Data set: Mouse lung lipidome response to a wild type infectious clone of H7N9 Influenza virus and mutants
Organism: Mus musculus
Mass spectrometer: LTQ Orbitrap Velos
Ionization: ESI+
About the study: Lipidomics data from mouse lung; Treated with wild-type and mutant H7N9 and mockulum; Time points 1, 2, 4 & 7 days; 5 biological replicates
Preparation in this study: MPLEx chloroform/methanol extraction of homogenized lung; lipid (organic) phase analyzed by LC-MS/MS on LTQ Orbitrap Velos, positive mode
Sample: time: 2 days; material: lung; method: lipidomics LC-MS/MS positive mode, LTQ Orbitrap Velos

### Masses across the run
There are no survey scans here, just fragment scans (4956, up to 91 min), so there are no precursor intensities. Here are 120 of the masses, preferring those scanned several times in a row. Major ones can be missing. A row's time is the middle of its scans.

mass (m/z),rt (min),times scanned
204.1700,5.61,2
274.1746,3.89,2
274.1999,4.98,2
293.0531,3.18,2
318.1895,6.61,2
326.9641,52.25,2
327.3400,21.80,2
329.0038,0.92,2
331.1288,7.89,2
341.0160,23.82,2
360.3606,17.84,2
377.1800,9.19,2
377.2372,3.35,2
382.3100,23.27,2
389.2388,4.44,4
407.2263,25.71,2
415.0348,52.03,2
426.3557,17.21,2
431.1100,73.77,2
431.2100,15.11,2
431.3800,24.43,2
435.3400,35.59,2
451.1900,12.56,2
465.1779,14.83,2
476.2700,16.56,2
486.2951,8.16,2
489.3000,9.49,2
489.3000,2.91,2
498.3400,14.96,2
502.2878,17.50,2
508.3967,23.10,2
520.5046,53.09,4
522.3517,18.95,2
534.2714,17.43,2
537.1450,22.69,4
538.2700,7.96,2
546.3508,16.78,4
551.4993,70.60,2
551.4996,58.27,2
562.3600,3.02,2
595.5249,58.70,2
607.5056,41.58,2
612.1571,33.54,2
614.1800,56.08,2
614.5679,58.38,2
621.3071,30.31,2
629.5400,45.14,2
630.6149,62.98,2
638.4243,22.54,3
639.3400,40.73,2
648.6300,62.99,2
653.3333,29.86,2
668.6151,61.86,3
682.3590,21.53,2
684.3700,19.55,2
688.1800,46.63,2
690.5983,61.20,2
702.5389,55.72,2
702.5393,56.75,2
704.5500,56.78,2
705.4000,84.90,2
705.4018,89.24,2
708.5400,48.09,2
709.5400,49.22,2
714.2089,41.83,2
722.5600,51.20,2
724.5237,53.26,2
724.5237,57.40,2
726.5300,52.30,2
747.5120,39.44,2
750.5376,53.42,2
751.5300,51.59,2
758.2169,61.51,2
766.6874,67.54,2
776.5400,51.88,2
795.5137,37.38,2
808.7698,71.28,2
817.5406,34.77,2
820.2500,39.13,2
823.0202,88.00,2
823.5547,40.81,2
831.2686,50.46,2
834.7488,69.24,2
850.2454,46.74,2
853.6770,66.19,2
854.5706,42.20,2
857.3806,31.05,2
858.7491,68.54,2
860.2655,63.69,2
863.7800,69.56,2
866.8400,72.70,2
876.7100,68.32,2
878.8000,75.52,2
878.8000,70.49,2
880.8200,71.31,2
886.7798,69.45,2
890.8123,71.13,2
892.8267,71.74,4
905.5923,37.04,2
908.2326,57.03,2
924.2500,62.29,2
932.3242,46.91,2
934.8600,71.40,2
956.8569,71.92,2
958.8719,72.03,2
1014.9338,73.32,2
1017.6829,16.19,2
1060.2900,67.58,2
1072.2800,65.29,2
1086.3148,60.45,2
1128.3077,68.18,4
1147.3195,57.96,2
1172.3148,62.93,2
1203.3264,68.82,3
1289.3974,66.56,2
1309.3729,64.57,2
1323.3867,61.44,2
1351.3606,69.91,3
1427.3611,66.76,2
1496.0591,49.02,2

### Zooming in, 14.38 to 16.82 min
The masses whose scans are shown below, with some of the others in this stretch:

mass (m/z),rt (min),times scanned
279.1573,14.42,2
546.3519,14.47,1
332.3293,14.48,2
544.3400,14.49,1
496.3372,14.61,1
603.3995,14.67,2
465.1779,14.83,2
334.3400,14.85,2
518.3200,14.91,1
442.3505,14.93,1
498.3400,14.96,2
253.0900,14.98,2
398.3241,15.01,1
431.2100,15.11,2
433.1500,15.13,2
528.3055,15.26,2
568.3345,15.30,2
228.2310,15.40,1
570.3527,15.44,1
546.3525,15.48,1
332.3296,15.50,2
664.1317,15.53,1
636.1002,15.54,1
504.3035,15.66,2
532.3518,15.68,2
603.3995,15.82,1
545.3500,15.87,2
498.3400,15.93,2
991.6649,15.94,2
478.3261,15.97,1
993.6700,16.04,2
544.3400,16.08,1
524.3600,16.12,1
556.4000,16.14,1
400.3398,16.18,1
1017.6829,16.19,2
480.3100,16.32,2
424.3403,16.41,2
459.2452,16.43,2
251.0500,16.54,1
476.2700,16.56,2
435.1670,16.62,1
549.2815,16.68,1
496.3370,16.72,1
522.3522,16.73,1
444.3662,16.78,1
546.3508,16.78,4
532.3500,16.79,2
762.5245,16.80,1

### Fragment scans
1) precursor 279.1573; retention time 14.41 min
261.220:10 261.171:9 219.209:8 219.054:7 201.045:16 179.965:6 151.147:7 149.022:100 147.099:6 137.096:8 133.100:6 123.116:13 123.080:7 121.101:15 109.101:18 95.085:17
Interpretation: C16H23O4+; most likely C16H22O4 as [M+H]+. No structure assigned. Likely class: Benzene and substituted derivatives.
Annotated peaks: m/z 151.147 C11H19+; m/z 149.022 C8H5O3+; m/z 137.096 C9H13O+; m/z 133.100 C10H13+; m/z 123.116 C9H15+; m/z 123.080 C8H11O+; m/z 121.101 C9H13+; m/z 109.101 C8H13+; m/z 95.085 C7H11+

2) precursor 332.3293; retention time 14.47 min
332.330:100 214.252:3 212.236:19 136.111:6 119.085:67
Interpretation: Composition C23H42N+; not identified further. Likely class: Benzene and substituted derivatives.
Annotated peaks: m/z 332.330 C23H42N+ (precursor); m/z 214.252 C14H32N+; m/z 212.236 C14H30N+; m/z 136.111 C9H14N+; m/z 119.085 C9H11+

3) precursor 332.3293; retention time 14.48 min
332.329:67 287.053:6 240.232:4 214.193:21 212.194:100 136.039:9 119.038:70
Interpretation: Composition C23H42N+; not identified further. This scan alone may not settle the call. Much of the strong signal is not assigned to this ion.

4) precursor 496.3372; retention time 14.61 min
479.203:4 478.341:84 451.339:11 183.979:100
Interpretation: Composition C24H51NO7P+; not identified further.

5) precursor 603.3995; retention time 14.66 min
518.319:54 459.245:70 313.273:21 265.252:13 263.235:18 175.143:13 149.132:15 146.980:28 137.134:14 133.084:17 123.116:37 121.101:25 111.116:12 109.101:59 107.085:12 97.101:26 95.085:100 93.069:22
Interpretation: Fragments with one fitting formula: 149.132 C11H17+, 123.116 C9H15+, 121.101 C9H13+, 111.116 C8H15+, 109.101 C8H13+, 107.085 C8H11+, 97.101 C7H13+, 95.085 C7H11+, 93.069 C7H9+. Formula: undetermined. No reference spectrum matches.

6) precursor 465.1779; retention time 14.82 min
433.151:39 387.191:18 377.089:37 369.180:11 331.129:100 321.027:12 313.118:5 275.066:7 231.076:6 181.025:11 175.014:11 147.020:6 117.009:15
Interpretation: Mass differences fit CH4O to 433.151. Formula candidates: C20H35O8P2+ 0.37. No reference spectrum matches.

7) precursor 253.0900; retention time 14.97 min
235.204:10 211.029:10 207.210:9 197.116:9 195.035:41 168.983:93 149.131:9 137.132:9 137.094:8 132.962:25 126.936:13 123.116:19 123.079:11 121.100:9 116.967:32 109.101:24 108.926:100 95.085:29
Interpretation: Fragments with one fitting formula: 149.131 C11H17+, 123.116 C9H15+, 121.100 C9H13+, 109.101 C8H13+, 95.085 C7H11+. Formula: undetermined. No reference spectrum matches.

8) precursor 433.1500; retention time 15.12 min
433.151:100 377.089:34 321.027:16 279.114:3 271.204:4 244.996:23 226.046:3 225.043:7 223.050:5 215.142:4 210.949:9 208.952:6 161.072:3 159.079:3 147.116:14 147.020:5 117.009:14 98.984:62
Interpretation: Mass differences fit C4H8 to 377.089. Fragments with one fitting formula: 147.116 C11H15+. Formula: undetermined. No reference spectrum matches.

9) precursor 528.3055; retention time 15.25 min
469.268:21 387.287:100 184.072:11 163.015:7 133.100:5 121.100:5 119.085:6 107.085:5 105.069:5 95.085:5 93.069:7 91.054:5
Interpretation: Composition C27H47NO7P+; not identified further. Likely class: Glycerophospholipids.
Annotated peaks: m/z 469.268 C25H42O6P+ loss of C2H5NO; m/z 387.287 C25H39O3+; m/z 184.072 C5H15NO4P+; m/z 163.015 C5H8O4P+; m/z 133.100 C10H13+; m/z 121.100 C9H13+; m/z 119.085 C9H11+; m/z 107.085 C8H11+; m/z 105.069 C8H9+; m/z 95.085 C7H11+; m/z 93.069 C7H9+; m/z 91.054 C7H7+

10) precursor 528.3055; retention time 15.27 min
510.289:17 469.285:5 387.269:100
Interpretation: Composition C27H47NO7P+; not identified further. This scan alone may not settle the call.

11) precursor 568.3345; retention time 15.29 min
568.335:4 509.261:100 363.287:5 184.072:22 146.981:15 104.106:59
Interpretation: C28H52NNaO7P+; most likely C28H52NO7P as [M+Na]+. No structure assigned. Likely class: Glycerophospholipids.
Annotated peaks: m/z 568.335 C28H52NNaO7P+ (precursor); m/z 509.261 C25H43NaO7P+ loss of C3H9N; m/z 146.981 C2H5NaO4P+; m/z 104.106 C5H14NO+

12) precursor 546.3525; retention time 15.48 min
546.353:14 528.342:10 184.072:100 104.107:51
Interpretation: LPC 20:3, C28H52NO7P, [M+H]+; lysophosphatidylcholine by its class-specific fragments.
Annotated peaks: m/z 546.353 C28H53NO7P+ (precursor); m/z 528.342 C28H51NO6P+ loss of H2O; m/z 184.072 C5H15NO4P+; m/z 104.107 C5H14NO+

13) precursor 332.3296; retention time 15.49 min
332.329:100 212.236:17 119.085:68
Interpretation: [M]+ of C23H42N; a weak lead is dodecyl-[(4-ethylphenyl)methyl]-dimethylazanium, CCCCCCCCCCCC[N+](C)(C)Cc1ccc(CC)cc1 or something close to it. Likely class: Benzene and substituted derivatives.
Annotated peaks: m/z 332.329 C23H42N+ (precursor); m/z 212.236 C14H30N+; m/z 119.085 C9H11+
Candidates for C23H42N [M]+, with the chance of each: dodecyl-[(4-ethylphenyl)methyl]-dimethylazanium, CCCCCCCCCCCC[N+](C)(C)Cc1ccc(CC)cc1 42%; not listed 58%

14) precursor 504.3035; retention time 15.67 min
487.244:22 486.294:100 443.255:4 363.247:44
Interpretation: Probably LPE 20:3, C25H46NO7P, as [M+H]+. This scan alone may not settle the call.
Annotated peaks: m/z 486.294 C25H45NO6P+ loss of H2O; m/z 443.255 C23H40O6P+ loss of C2H7NO

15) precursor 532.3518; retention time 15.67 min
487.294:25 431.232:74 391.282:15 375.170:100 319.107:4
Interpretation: Mass differences fit C2H7N to 487.294. Formula candidates: C31H51NO4P+ 0.81. The first would be C31H50NO4P as [M+H]+. If C31H51NO4P+: peaks explained: 487.294 C29H44O4P+, 431.232 C25H36O4P+, 375.170 C21H28O4P+, 319.107 C17H20O4P+. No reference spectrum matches.

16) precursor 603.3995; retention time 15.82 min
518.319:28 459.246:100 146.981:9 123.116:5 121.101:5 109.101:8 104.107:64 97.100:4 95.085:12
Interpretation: Fragments with one fitting formula: 123.116 C9H15+, 109.101 C8H13+, 104.107 C5H14NO+, 95.085 C7H11+. Often a marker: 104.107 (choline); isomers are possible. Formula: undetermined. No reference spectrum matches.

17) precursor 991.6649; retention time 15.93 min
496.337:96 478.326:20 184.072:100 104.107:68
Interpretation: Composition C48H101N2O14P2+; not identified further. Likely class: Glycerophospholipids.
Annotated peaks: m/z 496.337 C24H51NO7P+; m/z 478.326 C24H49NO6P+; m/z 184.072 C5H15NO4P+; m/z 104.107 C5H14NO+

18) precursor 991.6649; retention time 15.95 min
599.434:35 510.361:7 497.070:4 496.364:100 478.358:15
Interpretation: Composition C48H101N2O14P2+; not identified further. This scan alone may not settle the call.
Annotated peaks: m/z 599.434 C30H63O11+

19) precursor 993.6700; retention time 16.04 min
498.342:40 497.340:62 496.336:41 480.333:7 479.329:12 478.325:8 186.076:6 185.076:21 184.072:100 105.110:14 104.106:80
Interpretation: Tentative composition C48H101N2O14P2+. What was isolated is the M+2 isotope of that ion.

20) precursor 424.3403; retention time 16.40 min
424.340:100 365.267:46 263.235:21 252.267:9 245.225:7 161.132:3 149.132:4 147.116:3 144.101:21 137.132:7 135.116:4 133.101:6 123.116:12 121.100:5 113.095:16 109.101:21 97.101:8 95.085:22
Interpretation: Tentative composition C25H46NO4+. Likely class: Fatty Acyls.
Annotated peaks: m/z 424.340 C25H46NO4+ (precursor); m/z 365.267 C22H37O4+ loss of C3H9N; m/z 263.235 C18H31O+; m/z 252.267 C17H34N+; m/z 245.225 C18H29+; m/z 161.132 C12H17+; m/z 149.132 C11H17+; m/z 147.116 C11H15+; m/z 144.101 C7H14NO2+; m/z 137.132 C10H17+; m/z 135.116 C10H15+; m/z 133.101 C10H13+; m/z 123.116 C9H15+; m/z 121.100 C9H13+; m/z 113.095 C7H13O+; m/z 109.101 C8H13+; m/z 97.101 C7H13+; m/z 95.085 C7H11+

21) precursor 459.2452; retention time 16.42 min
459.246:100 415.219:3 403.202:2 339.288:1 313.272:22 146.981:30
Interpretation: [M+Na]+ of C21H41O7P; a weak lead is C=COP(=O)(O)OCC(O)COC(=O)CCCCCCCCCCCCCCC or something close to it. Likely class: Glycerophospholipids.
Annotated peaks: m/z 459.246 C21H41NaO7P+ (precursor); m/z 415.219 C19H37NaO6P+ loss of C2H4O; m/z 313.272 C19H37O3+; m/z 146.981 C2H5NaO4P+
Candidates for C21H41O7P [M+Na]+, with the chance of each: C=COP(=O)(O)OCC(O)COC(=O)CCCCCCCCCCCCCCC 25%; CCCCCCCCCCCCCCCC(=O)OCC(O)COP1(=O)OCCO1 (in silico) 10%; not listed 65%

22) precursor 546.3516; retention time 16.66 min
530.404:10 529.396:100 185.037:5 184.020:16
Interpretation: Composition C28H53NO7P+; not identified further. This scan alone may not settle the call. Much of the strong signal is not assigned to this ion.

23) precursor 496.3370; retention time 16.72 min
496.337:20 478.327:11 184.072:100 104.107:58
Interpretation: Lipid: LPC 16:0 (C24H50NO7P, [M+H]+).
Annotated peaks: m/z 496.337 C24H51NO7P+ (precursor); m/z 478.327 C24H49NO6P+ loss of H2O; m/z 184.072 C5H15NO4P+; m/z 104.107 C5H14NO+

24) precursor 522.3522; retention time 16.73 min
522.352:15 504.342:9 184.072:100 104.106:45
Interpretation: lysophosphatidylcholine; LPC 18:1; C26H52NO7P; [M+H]+.
Annotated peaks: m/z 522.352 C26H53NO7P+ (precursor); m/z 504.342 C26H51NO6P+ loss of H2O; m/z 184.072 C5H15NO4P+; m/z 104.106 C5H14NO+

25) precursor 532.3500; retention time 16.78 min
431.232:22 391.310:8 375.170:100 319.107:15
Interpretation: Formula candidates: C33H46N3O3+ 0.43. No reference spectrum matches.

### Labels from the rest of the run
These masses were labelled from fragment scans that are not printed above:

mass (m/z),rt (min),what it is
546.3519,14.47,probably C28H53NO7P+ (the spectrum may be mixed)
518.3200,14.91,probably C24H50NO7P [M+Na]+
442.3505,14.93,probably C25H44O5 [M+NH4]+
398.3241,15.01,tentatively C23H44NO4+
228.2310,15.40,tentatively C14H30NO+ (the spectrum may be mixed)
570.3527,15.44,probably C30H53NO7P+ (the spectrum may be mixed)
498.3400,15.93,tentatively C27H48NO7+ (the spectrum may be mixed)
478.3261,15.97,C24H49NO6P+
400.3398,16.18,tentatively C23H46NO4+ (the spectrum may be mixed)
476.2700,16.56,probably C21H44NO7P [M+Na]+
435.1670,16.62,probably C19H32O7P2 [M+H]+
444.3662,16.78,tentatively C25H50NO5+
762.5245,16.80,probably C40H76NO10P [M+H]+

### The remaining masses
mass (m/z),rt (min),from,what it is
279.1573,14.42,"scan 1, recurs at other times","probably C16H22O4 [M+H]+ (perhaps background, or a peak's tail)"
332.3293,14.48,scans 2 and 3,C23H42N+
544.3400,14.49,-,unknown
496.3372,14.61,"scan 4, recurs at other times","probably C24H51NO7P+ (perhaps background, or a peak's tail)"
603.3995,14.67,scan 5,unknown
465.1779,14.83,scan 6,unknown
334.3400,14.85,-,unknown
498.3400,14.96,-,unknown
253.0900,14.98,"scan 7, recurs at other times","unknown (perhaps background, or a peak's tail)"
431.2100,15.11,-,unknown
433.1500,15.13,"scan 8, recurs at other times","unknown (perhaps background, or a peak's tail)"
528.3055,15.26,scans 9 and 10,C27H47NO7P+
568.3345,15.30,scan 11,probably C28H52NO7P [M+Na]+
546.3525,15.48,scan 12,"LPC 20:3, C28H52NO7P [M+H]+"
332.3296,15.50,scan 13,"tentatively dodecyl-[(4-ethylphenyl)methyl]-dimethylazanium or an isomer, C23H42N [M]+, usually a lab contaminant"
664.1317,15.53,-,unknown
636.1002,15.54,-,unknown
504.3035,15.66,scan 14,"likely LPE 20:3, C25H46NO7P [M+H]+"
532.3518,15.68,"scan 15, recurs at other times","unknown (perhaps background, or a peak's tail)"
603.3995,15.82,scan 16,unknown
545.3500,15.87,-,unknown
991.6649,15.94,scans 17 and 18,C48H101N2O14P2+
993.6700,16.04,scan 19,perhaps an isotope peak of C48H101N2O14P2+
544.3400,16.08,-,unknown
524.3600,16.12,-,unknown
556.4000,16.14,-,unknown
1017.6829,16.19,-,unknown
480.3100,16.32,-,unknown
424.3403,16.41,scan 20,tentatively C25H46NO4+
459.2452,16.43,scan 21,"tentatively C=COP(=O)(O)OCC(O)COC(=O)CCCCCCCCCCCCCCC or an isomer, C21H41O7P [M+Na]+"
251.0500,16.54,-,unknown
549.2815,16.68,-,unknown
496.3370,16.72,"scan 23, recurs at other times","LPC 16:0, C24H50NO7P [M+H]+ (perhaps background, or a peak's tail)"
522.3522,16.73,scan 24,"LPC 18:1, C26H52NO7P [M+H]+"
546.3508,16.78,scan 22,probably C28H53NO7P+ (the spectrum may be mixed)
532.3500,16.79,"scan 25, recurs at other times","unknown (perhaps background, or a peak's tail)"